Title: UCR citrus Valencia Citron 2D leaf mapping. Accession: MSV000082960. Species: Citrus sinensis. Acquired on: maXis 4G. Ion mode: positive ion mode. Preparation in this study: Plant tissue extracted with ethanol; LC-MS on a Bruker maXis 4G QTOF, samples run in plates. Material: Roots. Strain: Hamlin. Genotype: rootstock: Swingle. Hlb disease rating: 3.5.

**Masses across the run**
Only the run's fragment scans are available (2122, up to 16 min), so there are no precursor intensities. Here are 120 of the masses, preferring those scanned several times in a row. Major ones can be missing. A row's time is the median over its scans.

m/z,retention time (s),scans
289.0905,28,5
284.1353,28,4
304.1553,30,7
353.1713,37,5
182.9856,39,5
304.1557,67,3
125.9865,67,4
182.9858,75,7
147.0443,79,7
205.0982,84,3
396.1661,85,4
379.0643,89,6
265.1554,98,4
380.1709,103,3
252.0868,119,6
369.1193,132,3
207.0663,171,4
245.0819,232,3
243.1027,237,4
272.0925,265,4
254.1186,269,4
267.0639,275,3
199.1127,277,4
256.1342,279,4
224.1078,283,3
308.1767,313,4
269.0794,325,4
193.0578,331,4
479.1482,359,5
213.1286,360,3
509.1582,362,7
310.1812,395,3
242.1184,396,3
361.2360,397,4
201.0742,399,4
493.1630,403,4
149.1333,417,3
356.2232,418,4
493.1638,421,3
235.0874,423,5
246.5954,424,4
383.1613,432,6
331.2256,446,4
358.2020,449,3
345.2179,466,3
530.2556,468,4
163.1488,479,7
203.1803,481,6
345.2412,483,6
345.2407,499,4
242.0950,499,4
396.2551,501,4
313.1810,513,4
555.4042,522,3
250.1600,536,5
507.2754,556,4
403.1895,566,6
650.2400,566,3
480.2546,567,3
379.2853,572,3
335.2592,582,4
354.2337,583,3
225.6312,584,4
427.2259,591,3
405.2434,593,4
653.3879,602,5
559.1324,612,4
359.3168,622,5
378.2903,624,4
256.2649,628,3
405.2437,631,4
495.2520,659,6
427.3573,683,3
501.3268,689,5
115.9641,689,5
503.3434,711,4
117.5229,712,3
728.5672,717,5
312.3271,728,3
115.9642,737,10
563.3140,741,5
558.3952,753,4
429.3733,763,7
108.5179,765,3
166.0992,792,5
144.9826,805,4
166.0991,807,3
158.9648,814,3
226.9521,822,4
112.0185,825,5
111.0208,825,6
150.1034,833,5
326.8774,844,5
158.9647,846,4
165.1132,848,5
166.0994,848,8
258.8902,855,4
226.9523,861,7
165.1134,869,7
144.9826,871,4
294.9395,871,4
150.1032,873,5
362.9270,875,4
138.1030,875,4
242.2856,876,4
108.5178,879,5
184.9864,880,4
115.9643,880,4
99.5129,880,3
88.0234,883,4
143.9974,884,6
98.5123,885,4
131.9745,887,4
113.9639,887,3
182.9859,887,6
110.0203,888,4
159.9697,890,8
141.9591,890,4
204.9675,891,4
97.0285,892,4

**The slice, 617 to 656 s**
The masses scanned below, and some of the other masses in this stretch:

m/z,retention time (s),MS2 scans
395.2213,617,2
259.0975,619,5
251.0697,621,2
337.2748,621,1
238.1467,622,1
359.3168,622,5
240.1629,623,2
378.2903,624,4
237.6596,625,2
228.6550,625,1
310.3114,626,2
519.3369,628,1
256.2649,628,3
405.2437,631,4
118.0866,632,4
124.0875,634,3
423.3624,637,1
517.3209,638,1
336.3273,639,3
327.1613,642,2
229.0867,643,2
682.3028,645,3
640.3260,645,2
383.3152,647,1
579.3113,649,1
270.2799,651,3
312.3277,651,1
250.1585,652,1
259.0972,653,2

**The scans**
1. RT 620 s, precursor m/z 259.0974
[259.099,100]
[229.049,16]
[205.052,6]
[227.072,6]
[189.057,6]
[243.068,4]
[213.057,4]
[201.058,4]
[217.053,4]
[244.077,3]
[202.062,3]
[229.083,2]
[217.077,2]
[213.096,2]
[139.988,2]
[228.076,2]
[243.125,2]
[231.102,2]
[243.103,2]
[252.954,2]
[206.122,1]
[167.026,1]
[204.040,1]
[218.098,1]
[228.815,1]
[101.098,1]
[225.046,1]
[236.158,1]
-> Ion C15H15O4+, likely [M+H]+ of C15H14O4; structure open.

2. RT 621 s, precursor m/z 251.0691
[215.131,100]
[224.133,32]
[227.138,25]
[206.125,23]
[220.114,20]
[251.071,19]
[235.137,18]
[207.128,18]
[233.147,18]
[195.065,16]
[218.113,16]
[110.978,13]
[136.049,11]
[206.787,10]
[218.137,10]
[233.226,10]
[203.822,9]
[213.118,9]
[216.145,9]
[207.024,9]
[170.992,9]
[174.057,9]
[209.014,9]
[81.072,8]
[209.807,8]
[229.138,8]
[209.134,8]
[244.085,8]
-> Best ion formula, uncertain: C14H12NaO3+. Another ion of the same compound would help confirm this. Some main peaks are unassigned, so the spectrum may be mixed.

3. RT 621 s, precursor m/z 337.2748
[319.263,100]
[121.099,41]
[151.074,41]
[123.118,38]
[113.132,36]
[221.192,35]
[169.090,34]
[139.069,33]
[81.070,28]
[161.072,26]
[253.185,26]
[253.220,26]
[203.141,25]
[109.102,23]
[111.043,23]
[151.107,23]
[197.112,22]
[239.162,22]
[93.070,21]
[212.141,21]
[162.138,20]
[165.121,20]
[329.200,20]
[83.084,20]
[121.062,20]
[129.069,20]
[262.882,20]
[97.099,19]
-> Best ion formula, uncertain: C21H37O3+.

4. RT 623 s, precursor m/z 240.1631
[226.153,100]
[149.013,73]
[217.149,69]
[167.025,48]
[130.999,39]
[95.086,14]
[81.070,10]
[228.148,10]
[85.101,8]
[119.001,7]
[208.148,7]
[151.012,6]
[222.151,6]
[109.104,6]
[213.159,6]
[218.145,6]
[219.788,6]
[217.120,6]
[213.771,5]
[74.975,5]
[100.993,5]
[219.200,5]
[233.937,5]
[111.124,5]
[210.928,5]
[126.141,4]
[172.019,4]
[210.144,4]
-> Not annotated.

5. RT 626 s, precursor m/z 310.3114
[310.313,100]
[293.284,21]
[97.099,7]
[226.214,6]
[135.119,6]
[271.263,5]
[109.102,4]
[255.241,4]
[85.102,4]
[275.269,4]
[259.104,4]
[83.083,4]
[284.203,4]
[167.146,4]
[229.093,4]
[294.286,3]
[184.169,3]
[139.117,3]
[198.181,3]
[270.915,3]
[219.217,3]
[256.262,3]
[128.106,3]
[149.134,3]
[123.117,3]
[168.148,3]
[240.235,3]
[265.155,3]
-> Best ion formula, uncertain: C20H40NO+.

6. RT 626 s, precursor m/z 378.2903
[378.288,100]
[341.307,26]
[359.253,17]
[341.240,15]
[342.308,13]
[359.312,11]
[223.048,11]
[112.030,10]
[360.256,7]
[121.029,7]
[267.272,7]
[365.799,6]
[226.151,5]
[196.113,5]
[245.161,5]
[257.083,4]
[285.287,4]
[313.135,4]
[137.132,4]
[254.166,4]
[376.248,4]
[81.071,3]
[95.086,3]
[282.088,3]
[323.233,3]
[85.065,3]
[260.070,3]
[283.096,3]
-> Fragments with one fitting formula: 95.086 C7H11+, 81.071 C6H9+.

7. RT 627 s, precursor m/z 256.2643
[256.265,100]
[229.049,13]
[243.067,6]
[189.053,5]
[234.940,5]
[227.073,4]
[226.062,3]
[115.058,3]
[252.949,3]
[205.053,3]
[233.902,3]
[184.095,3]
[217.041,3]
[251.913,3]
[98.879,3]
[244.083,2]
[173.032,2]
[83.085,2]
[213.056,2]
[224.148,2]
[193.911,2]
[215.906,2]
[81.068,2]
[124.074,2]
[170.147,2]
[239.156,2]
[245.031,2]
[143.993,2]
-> Best ion formula, uncertain: C16H34NO+. This scan alone may not settle the call.

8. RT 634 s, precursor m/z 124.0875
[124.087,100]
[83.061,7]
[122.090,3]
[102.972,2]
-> Best ion formula, uncertain: C6H10N3+.
Peak formulas, by exact mass: 83.061 = C4H7N2+ (C2H3N lost) | 124.087 = C6H10N3+ (precursor)

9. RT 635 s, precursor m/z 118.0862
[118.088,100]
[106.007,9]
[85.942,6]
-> Composition C5H12NO2+; not identified further. This scan alone may not settle the call.

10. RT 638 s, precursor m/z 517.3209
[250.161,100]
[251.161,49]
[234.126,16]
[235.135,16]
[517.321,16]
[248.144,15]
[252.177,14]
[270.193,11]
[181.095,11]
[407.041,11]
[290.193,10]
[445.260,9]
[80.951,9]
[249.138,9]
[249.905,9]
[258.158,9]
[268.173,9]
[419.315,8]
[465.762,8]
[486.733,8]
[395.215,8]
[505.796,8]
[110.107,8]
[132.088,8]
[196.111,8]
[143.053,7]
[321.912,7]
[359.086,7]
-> Ion C36H41N2O+, likely [M+H]+ of C36H40N2O; structure open. This scan alone may not settle the call.
Peak formulas, by exact mass: 196.111 = C14H14N+ | 234.126 = C17H16N+ | 248.144 = C18H18N+ | 249.138 = C17H17N2+ | 250.161 = C18H20N+ | 290.193 = C21H24N+ | 395.215 = C27H27N2O+ (C9H14 lost) | 445.260 = C32H33N2+ (C4H8O lost) | 517.321 = C36H41N2O+ (precursor)

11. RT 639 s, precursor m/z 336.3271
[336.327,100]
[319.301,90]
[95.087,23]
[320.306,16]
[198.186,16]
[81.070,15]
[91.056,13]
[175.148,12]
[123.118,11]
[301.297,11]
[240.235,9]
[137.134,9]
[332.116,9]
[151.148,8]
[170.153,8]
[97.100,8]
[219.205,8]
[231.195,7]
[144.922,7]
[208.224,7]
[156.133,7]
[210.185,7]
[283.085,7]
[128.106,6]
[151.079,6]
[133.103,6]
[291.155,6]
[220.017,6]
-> Best ion formula, uncertain: C22H42NO+.
Peak formulas, by exact mass: 81.070 = C6H9+ | 97.100 = C7H13+ | 123.118 = C9H15+ | 128.106 = C7H14NO+ | 137.134 = C10H17+ (C12H25NO lost) | 151.148 = C11H19+ (C11H23NO lost) | 170.153 = C10H20NO+ (C12H22 lost) | 175.148 = C13H19+ | 198.186 = C12H24NO+ (C10H18 lost) | 210.185 = C13H24NO+ (C9H18 lost) | 319.301 = C22H39O+ (NH3 lost) | 336.327 = C22H42NO+ (precursor)

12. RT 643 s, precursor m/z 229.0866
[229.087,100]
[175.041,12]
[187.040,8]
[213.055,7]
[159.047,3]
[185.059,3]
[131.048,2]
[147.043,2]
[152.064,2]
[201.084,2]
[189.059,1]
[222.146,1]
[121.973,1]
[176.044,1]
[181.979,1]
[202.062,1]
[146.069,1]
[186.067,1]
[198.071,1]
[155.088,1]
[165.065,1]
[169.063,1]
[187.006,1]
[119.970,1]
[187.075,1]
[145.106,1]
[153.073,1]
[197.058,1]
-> Composition C14H13O3+; not identified further. This scan alone may not settle the call.

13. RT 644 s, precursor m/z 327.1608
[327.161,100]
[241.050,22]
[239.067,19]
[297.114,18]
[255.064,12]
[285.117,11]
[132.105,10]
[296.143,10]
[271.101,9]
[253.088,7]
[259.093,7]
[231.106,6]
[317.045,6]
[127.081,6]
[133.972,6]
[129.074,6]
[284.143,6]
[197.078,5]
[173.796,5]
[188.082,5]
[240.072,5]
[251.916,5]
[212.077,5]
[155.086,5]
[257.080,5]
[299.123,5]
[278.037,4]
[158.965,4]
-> Best ion formula, uncertain: C20H23O4+. This scan alone may not settle the call.

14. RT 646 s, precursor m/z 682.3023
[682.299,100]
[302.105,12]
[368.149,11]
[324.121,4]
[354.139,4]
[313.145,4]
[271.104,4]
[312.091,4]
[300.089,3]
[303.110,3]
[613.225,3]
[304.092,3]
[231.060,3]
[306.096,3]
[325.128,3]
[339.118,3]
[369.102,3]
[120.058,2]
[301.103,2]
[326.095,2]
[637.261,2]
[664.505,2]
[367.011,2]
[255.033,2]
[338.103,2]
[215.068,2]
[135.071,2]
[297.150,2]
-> Candidate ion formulas, none certain: C40H44NO9+ 0.17.

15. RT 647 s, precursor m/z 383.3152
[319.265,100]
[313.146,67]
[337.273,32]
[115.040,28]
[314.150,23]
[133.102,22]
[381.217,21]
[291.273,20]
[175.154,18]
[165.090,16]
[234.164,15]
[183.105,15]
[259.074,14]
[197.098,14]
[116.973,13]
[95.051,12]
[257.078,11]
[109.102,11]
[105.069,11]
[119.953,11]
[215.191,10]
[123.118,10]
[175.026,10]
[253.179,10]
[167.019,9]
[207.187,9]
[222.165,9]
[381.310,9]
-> Best ion formula, uncertain: C23H43O4+.

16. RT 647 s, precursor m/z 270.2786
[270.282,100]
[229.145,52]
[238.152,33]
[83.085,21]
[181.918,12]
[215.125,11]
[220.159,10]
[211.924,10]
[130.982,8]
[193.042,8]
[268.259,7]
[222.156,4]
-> Best ion formula, uncertain: C17H36NO+. This scan alone may not settle the call.

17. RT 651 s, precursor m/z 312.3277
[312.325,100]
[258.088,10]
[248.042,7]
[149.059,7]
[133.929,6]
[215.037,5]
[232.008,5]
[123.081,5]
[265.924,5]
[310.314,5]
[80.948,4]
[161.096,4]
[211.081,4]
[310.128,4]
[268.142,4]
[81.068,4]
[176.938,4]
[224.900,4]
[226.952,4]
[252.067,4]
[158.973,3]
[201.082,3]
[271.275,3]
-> Best ion formula, uncertain: C20H42NO+. This scan alone may not settle the call.

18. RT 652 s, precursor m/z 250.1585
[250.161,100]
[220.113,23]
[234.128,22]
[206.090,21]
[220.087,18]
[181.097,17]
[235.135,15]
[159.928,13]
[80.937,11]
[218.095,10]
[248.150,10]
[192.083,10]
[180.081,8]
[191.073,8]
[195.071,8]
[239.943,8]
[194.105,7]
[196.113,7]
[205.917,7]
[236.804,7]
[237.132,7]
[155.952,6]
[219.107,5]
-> Ion C18H20N+, likely [M+H]+ of C18H19N; structure open.

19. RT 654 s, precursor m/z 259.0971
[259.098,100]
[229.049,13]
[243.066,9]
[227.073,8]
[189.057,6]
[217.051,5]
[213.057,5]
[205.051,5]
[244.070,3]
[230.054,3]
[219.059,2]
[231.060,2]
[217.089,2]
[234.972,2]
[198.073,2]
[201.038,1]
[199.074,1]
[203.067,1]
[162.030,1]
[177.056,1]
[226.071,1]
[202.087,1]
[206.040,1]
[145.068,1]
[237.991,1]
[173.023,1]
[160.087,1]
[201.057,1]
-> Composition C15H15O4+; not identified further. This scan alone may not settle the call.

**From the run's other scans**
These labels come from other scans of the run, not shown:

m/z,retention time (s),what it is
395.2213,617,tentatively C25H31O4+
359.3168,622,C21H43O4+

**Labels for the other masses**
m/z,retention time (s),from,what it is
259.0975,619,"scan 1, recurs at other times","probably C15H14O4 [M+H]+ (perhaps background, or a peak's tail)"
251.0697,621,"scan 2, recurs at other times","tentatively C14H12NaO3+ (the spectrum may be mixed) (perhaps background, or a peak's tail)"
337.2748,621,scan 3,tentatively C21H37O3+
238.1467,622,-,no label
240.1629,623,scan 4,no label
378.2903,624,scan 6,no label
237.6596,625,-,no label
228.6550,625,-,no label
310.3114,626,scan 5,tentatively C20H40NO+
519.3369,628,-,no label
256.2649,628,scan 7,tentatively C16H34NO+
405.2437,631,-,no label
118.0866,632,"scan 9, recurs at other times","probably C5H12NO2+ (perhaps background, or a peak's tail)"
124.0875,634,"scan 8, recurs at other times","tentatively C6H10N3+ (perhaps background, or a peak's tail)"
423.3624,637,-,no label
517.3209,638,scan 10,probably C36H40N2O [M+H]+
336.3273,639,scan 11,tentatively C22H42NO+
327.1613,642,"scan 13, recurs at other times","tentatively C20H23O4+ (perhaps background, or a peak's tail)"
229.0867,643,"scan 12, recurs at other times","probably C14H13O3+ (perhaps background, or a peak's tail)"
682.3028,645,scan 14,no label
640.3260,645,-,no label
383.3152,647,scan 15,tentatively C23H43O4+
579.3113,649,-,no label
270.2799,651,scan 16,tentatively C17H36NO+
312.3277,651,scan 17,tentatively C20H42NO+
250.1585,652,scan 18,probably C18H19N [M+H]+
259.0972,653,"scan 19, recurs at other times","probably C15H15O4+ (perhaps background, or a peak's tail)"